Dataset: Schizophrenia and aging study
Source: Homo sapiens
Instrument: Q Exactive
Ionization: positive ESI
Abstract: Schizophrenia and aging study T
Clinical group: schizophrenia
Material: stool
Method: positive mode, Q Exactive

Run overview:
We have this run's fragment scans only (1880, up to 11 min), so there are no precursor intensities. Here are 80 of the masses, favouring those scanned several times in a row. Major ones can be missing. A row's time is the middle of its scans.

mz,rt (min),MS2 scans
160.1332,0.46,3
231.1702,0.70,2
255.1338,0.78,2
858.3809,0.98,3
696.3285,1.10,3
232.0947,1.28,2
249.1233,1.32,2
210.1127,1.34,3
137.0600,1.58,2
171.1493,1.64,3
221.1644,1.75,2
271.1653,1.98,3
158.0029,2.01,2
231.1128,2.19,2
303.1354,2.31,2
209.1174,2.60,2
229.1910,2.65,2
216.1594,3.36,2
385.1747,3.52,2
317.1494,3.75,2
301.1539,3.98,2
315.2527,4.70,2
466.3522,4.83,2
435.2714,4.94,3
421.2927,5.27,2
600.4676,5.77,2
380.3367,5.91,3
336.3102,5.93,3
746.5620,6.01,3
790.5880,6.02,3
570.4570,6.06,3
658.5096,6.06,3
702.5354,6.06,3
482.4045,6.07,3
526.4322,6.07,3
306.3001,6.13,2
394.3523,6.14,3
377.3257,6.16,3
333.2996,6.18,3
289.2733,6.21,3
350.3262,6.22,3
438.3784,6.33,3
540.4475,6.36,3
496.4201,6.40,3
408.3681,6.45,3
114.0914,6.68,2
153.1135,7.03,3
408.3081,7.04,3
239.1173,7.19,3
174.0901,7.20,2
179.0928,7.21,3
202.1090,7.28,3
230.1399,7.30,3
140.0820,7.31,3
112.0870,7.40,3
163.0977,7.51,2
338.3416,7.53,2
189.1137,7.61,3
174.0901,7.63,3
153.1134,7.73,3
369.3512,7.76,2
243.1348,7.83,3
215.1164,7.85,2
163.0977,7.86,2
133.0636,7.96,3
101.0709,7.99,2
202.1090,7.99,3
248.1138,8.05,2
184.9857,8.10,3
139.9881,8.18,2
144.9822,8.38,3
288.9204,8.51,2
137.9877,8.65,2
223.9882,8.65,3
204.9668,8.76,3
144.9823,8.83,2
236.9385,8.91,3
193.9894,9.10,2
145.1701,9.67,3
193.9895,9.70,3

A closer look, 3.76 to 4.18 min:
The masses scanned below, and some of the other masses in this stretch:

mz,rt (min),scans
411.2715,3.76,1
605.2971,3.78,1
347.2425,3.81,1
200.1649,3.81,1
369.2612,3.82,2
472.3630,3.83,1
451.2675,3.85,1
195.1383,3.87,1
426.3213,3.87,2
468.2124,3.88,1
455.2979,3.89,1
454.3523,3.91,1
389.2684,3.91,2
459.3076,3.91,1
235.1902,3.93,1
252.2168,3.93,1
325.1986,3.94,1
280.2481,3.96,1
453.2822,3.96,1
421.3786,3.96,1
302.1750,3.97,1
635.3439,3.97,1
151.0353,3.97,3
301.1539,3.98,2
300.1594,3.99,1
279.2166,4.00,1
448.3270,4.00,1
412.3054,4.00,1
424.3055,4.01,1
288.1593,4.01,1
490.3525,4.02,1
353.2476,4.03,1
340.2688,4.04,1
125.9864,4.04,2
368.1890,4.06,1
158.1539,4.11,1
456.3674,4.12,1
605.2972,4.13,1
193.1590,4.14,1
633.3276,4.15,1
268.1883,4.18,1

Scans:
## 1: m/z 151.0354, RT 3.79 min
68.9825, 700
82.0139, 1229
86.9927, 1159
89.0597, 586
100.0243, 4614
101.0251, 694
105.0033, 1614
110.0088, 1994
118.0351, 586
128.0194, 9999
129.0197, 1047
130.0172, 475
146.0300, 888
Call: Probably not a sample metabolite as such: magnesium adduct ion, MgC5H7N2O2+.

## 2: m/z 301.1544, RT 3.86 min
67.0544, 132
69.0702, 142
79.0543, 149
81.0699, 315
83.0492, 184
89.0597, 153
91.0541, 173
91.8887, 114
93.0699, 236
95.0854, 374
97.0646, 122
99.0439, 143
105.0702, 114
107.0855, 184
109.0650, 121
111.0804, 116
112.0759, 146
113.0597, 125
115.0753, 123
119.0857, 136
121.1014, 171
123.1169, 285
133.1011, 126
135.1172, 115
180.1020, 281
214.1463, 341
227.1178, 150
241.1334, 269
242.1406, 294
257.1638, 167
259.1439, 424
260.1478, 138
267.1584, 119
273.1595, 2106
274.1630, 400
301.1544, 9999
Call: Best ion formula, uncertain: C17H21N2O3+.
Assigned peaks: 301.1544: C17H21N2O3+ (precursor) | 273.1595: C16H21N2O2+ loss of CO | 259.1439: C15H19N2O2+ loss of C2H2O | 242.1406: C15H18N2O+• | 241.1334: C15H17N2O+ loss of C2H4O2 | 227.1178: C14H15N2O+ loss of C3H6O2 | 214.1463: C14H18N2+• | 180.1020: C10H14NO2+ | 135.1172: C10H15+ | 133.1011: C10H13+ | 123.1169: C9H15+ | 121.1014: C9H13+ | 119.0857: C9H11+ | 115.0753: C6H11O2+ | 113.0597: C6H9O2+ | 112.0759: C6H10NO+ | 111.0804: C7H11O+ | 109.0650: C7H9O+ | 107.0855: C8H11+ | 105.0702: C8H9+ | 99.0439: C5H7O2+ | 97.0646: C6H9O+ | 95.0854: C7H11+ | 93.0699: C7H9+ | 91.0541: C7H7+ | 83.0492: C5H7O+ | 81.0699: C6H9+ | 79.0543: C6H7+ | 69.0702: C5H9+ | 67.0544: C5H7+

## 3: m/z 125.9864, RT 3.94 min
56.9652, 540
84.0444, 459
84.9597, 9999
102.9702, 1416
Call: Probably not a sample metabolite as such: calcium adduct ion, CaC3H4NO2+.

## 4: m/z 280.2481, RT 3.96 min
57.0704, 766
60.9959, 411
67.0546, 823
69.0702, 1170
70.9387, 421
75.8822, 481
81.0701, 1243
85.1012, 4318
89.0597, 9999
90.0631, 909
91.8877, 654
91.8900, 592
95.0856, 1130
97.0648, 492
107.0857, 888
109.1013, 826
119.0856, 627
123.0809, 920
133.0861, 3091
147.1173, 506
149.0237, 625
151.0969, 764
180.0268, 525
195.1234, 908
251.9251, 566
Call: Best ion formula, uncertain: C14H34NO4+. The call may need more than this one scan.
Candidates for C14H30O4 [M+NH4]+, with the chance of each: 0.31 2-[2-(2-octoxyethoxy)ethoxy]ethanol, CCCCCCCCOCCOCCOCCO | 0.69 something else
Assigned peaks: 151.0969: C6H15O4+ | 147.1173: C11H15+ | 123.0809: C8H11O+ | 119.0856: C9H11+ | 109.1013: C8H13+ | 107.0857: C8H11+ | 97.0648: C6H9O+ | 95.0856: C7H11+ | 85.1012: C6H13+ | 81.0701: C6H9+ | 69.0702: C5H9+ | 67.0546: C5H7+ | 57.0704: C4H9+

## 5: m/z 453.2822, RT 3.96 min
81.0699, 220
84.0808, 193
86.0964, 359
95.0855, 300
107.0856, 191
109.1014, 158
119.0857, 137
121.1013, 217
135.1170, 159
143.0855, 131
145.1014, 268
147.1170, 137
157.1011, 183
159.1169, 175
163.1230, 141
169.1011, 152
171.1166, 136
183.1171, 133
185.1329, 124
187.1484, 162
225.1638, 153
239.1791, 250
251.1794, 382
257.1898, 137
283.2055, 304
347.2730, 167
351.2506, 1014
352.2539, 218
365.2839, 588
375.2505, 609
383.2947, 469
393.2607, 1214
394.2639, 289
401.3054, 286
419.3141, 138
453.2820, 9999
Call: Precursor loses C2H4O2 to 393.2607. Low-mass fragments fit 171.1166 C13H15+, 169.1011 C13H13+, 163.1230 C10H15N2+, 159.1169 C12H15+, 157.1011 C12H13+, 147.1170 C11H15+, 145.1014 C11H13+, 143.0855 C11H11+, 135.1170 C10H15+, 121.1013 C9H13+, 119.0857 C9H11+, 109.1014 C8H13+, 107.0856 C8H11+, 95.0855 C7H11+, 86.0964 C5H12N+, 84.0808 C5H10N+, 81.0699 C6H9+.

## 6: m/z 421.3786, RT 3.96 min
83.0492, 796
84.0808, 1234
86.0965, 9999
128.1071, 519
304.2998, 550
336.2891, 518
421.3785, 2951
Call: Best ion formula, uncertain: C26H49N2O2+.
Assigned peaks: 421.3785: C26H49N2O2+ (precursor) | 336.2891: C21H38NO2+ loss of C5H11N | 304.2998: C21H38N+ | 128.1071: C7H14NO+ | 86.0965: C5H12N+ | 84.0808: C5H10N+ | 83.0492: C5H7O+

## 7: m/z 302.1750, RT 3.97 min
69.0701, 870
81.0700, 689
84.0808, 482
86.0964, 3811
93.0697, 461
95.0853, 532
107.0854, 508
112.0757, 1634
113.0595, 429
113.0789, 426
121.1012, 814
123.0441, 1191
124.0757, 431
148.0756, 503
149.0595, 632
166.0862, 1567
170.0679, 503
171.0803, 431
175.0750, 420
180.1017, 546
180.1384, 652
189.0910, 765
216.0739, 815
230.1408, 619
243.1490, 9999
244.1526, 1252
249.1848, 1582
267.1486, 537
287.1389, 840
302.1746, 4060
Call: Ion C18H24NO3+, likely [M+H]+ of C18H23NO3; structure open.

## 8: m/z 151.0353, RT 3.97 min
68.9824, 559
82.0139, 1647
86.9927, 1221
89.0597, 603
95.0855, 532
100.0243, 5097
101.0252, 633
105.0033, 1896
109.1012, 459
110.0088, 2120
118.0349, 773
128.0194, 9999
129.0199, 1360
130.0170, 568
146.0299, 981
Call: Probably not a sample metabolite as such: magnesium adduct ion, MgC5H7N2O2+.

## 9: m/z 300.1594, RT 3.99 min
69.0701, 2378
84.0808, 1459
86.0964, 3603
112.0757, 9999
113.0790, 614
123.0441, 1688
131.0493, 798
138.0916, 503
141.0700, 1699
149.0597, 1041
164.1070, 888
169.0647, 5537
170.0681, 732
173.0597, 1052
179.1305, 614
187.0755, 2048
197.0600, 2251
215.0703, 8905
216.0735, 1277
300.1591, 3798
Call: [M+H]+ of C18H21NO3; best candidate, uncertain: O=C(C=CC=CC=Cc1ccc(O)c(O)c1)N1CCCCC1.
Candidates for C18H21NO3 [M+H]+, with the chance of each: 0.56 O=C(C=CC=CC=Cc1ccc(O)c(O)c1)N1CCCCC1 | 0.44 something else
Assigned peaks: 300.1591: C18H22NO3+ (precursor) | 215.0703: C13H11O3+ loss of C5H11N | 197.0600: C13H9O2+ | 187.0755: C12H11O2+ | 173.0597: C11H9O2+ | 169.0647: C12H9O+ | 164.1070: C10H14NO+ | 149.0597: C9H9O2+ | 141.0700: C11H9+ | 138.0916: C8H12NO+ | 131.0493: C9H7O+ | 123.0441: C7H7O2+ | 112.0757: C6H10NO+ | 86.0964: C5H12N+ | 84.0808: C5H10N+ | 69.0701: C5H9+

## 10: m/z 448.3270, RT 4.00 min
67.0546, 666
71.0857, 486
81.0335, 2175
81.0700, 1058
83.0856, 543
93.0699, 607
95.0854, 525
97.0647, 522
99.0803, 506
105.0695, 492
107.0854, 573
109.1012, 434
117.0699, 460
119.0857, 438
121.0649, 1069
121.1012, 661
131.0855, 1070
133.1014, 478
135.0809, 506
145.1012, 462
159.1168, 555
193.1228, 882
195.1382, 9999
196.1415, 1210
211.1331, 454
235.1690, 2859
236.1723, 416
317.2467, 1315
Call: Best ion formula, uncertain: C23H46NO7+. Another ion of the same compound would help confirm this.
Assigned peaks: 317.2467: C21H33O2+ | 235.1690: C15H23O2+ | 211.1331: C12H19O3+ | 195.1382: C12H19O2+ | 193.1228: C12H17O2+ | 159.1168: C12H15+ | 145.1012: C11H13+ | 135.0809: C9H11O+ | 133.1014: C10H13+ | 131.0855: C10H11+ | 121.1012: C9H13+ | 121.0649: C8H9O+ | 119.0857: C9H11+ | 117.0699: C9H9+ | 109.1012: C8H13+ | 107.0854: C8H11+ | 105.0695: C8H9+ | 99.0803: C6H11O+ | 97.0647: C6H9O+ | 95.0854: C7H11+ | 93.0699: C7H9+ | 83.0856: C6H11+ | 81.0700: C6H9+ | 81.0335: C5H5O+ | 71.0857: C5H11+ | 67.0546: C5H7+

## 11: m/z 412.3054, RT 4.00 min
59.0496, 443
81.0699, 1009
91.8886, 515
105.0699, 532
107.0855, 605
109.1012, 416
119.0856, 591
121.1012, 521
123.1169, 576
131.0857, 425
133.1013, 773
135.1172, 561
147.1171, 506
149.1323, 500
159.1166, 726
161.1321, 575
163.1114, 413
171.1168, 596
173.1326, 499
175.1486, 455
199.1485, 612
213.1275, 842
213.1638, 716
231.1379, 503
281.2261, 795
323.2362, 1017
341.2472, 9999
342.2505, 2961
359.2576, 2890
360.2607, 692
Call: [M+NH4]+ of C23H38O5; best candidate, uncertain: Norcholic acid, CC(CC(=O)O)C1CCC2C3C(O)CC4CC(O)CCC4(C)C3CC(O)C12C. Likely class: Steroids and steroid derivatives.
Candidates for C23H38O5 [M+NH4]+, with the chance of each: 0.52 Norcholic acid, CC(CC(=O)O)C1CCC2C3C(O)CC4CC(O)CCC4(C)C3CC(O)C12C | 0.08 CC(CCC(=O)O)C1CCC2C1C(O)CC1C2C(O)CC2CC(O)CCC21C | 0.05 CC(CCC(=O)O)C1CCC2C3C(O)CC4CC(O)CCC4C3CC(O)C12C | 0.04 Noravicholic acid, CC(CC(=O)O)C1C(O)CC2C3C(O)CC4CC(O)CCC4(C)C3CCC21C | 0.04 CC(CCC(=O)O)C1C(O)CC2C1CCC1C2C(O)CC2CC(O)CCC21C | 0.27 something else
Assigned peaks: 359.2576: C23H35O3+ loss of 2 H2O + NH3 | 341.2472: C23H33O2+ | 323.2362: C23H31O+ | 281.2261: C21H29+ | 213.1638: C16H21+ | 213.1275: C15H17O+ | 199.1485: C15H19+ | 175.1486: C13H19+ | 173.1326: C13H17+ | 171.1168: C13H15+ | 163.1114: C11H15O+ | 161.1321: C12H17+ | 159.1166: C12H15+ | 149.1323: C11H17+ | 147.1171: C11H15+ | 135.1172: C10H15+ | 133.1013: C10H13+ | 131.0857: C10H11+ | 123.1169: C9H15+ | 121.1012: C9H13+ | 119.0856: C9H11+ | 109.1012: C8H13+ | 107.0855: C8H11+ | 105.0699: C8H9+ | 81.0699: C6H9+ | 59.0496: C3H7O+

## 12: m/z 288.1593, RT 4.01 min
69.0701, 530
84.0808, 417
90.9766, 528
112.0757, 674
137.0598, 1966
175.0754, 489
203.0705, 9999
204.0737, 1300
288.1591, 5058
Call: Ion formula C17H22NO3+; adduct and structure open.
Assigned peaks: 288.1591: C17H22NO3+ (precursor) | 203.0705: C12H11O3+ loss of C5H11N | 175.0754: C11H11O2+ | 137.0598: C8H9O2+ | 112.0757: C6H10NO+ | 84.0808: C5H10N+ | 69.0701: C5H9+

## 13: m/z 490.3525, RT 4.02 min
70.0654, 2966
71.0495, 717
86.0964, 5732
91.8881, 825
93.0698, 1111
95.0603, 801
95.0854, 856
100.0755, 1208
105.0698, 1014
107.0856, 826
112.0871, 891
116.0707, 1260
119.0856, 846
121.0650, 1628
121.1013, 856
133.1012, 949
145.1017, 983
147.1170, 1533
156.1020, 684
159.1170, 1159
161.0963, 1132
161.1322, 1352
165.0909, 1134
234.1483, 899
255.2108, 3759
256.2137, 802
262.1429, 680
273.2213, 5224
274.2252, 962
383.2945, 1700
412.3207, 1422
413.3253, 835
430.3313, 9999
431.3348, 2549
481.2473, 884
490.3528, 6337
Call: Best ion formula, uncertain: C29H48NO5+. This scan alone may not settle the call.
Assigned peaks: 490.3528: C29H48NO5+ (precursor) | 430.3313: C27H44NO3+ loss of C2H4O2 | 413.3253: C24H45O5+ loss of C5H3N | 412.3207: C27H42NO2+ loss of C2H6O3 | 383.2945: C26H39O2+ | 273.2213: C19H29O+ | 262.1429: C15H20NO3+ | 255.2108: C19H27+ | 234.1483: C14H20NO2+ | 165.0909: C10H13O2+ | 161.1322: C12H17+ | 161.0963: C11H13O+ | 159.1170: C12H15+ | 156.1020: C8H14NO2+ | 147.1170: C11H15+ | 145.1017: C11H13+ | 133.1012: C10H13+ | 121.1013: C9H13+ | 121.0650: C8H9O+ | 119.0856: C9H11+ | 116.0707: C5H10NO2+ | 107.0856: C8H11+ | 105.0698: C8H9+ | 100.0755: C5H10NO+ | 95.0854: C7H11+ | 93.0698: C7H9+ | 86.0964: C5H12N+ | 71.0495: C4H7O+ | 70.0654: C4H8N+

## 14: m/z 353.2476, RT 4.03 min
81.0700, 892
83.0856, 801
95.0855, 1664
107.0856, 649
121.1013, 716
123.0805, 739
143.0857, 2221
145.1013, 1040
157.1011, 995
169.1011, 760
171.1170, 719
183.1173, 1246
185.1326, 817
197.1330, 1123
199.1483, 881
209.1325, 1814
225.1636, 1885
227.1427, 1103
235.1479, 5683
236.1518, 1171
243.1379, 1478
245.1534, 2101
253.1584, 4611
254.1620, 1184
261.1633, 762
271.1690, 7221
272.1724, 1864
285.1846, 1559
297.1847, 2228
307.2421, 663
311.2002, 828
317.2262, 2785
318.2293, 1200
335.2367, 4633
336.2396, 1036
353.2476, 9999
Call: Ion formula C24H33O2+; adduct and structure open.
Assigned peaks: 353.2476: C24H33O2+ (precursor) | 335.2367: C24H31O+ loss of H2O | 317.2262: C24H29+ loss of 2 H2O | 311.2002: C21H27O2+ loss of C3H6 | 307.2421: C23H31+ loss of CH2O2 | 297.1847: C20H25O2+ loss of C4H8 | 285.1846: C19H25O2+ loss of C5H8 | 271.1690: C18H23O2+ loss of C6H10 | 253.1584: C18H21O+ | 245.1534: C16H21O2+ | 243.1379: C16H19O2+ | 235.1479: C18H19+ | 227.1427: C16H19O+ | 225.1636: C17H21+ | 209.1325: C16H17+ | 199.1483: C15H19+ | 197.1330: C15H17+ | 185.1326: C14H17+ | 183.1173: C14H15+ | 171.1170: C13H15+ | 169.1011: C13H13+ | 157.1011: C12H13+ | 145.1013: C11H13+ | 143.0857: C11H11+ | 123.0805: C8H11O+ | 121.1013: C9H13+ | 107.0856: C8H11+ | 95.0855: C7H11+ | 83.0856: C6H11+ | 81.0700: C6H9+

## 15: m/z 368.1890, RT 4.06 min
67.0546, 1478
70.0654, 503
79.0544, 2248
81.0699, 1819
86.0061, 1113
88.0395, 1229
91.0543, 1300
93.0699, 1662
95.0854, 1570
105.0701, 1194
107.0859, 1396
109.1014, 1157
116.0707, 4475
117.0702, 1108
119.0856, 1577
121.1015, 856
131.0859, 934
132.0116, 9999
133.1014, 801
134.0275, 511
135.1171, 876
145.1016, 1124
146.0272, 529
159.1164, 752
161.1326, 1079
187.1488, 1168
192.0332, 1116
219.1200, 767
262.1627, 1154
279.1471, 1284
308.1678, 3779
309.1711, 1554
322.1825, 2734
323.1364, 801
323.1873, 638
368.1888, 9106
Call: Ion C19H30NO4S+, likely [M+H]+ of C19H29NO4S; structure open.
Assigned peaks: 368.1888: C19H30NO4S+ (precursor) | 322.1825: C18H28NO2S+ loss of CH2O2 | 308.1678: C17H26NO2S+ loss of C2H4O2 | 279.1471: C15H21NO4+• | 262.1627: C16H24NS+ | 219.1200: C14H19S+ | 192.0332: C6H10NO4S+ | 187.1488: C14H19+ | 161.1326: C12H17+ | 159.1164: C12H15+ | 146.0272: C5H8NO2S+ | 145.1016: C11H13+ | 135.1171: C10H15+ | 134.0275: C4H8NO2S+ | 133.1014: C10H13+ | 132.0116: C4H6NO2S+ | 131.0859: C10H11+ | 121.1015: C9H13+ | 119.0856: C9H11+ | 117.0702: C9H9+ | 116.0707: C5H10NO2+ | 109.1014: C8H13+ | 107.0859: C8H11+ | 105.0701: C8H9+ | 95.0854: C7H11+ | 93.0699: C7H9+ | 91.0543: C7H7+ | 88.0395: C3H6NO2+ | 86.0061: C3H4NS+ | 81.0699: C6H9+ | 79.0544: C6H7+ | 70.0654: C4H8N+ | 67.0546: C5H7+

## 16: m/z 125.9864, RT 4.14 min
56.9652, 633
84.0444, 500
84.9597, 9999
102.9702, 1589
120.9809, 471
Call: Probably not a sample metabolite as such: calcium adduct ion, CaC3H4NO2+.

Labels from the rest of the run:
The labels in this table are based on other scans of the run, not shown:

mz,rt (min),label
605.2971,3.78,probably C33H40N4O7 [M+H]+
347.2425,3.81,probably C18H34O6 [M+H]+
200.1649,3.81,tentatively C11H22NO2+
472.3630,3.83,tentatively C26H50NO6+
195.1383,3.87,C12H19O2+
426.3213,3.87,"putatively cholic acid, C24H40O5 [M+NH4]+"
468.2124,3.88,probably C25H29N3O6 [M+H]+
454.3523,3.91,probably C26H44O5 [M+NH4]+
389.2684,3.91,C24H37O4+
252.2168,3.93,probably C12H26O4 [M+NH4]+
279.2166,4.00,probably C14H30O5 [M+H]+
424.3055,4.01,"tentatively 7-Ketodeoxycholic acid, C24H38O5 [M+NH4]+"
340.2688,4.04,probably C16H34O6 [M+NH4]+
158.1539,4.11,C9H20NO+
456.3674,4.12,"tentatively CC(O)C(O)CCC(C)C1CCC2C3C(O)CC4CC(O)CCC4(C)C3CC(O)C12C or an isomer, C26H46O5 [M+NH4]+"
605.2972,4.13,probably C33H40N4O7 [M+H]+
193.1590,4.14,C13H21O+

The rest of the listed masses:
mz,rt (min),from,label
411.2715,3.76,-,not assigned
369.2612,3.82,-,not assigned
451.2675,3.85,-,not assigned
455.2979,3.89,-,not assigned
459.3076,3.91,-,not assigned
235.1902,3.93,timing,probably [M+H]+ of the molecule that gives 252.2168 (C12H26O4)
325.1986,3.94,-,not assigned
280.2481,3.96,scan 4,tentatively C14H34NO4+
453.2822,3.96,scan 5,not assigned
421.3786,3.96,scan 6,tentatively C26H49N2O2+
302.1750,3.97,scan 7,probably C18H23NO3 [M+H]+
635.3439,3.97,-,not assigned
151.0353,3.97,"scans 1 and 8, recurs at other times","probably a magnesium adduct ion (perhaps background, or a peak's tail)"
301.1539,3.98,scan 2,tentatively C17H21N2O3+
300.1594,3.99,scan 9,"tentatively O=C(C=CC=CC=Cc1ccc(O)c(O)c1)N1CCCCC1, C18H21NO3 [M+H]+"
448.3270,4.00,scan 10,tentatively C23H46NO7+
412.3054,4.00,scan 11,"tentatively Norcholic acid, C23H38O5 [M+NH4]+"
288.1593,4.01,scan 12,C17H22NO3+
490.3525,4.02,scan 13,tentatively C29H48NO5+
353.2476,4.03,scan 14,C24H33O2+
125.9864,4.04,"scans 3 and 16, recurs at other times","probably a calcium adduct ion (perhaps background, or a peak's tail)"
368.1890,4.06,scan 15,probably C19H29NO4S [M+H]+
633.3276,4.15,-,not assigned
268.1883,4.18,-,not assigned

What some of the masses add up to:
- At 3.93 min, 2 masses probably come from one molecule, C12H26O4: 252.2168 [M+NH4]+ and 235.1902 [M+H]+.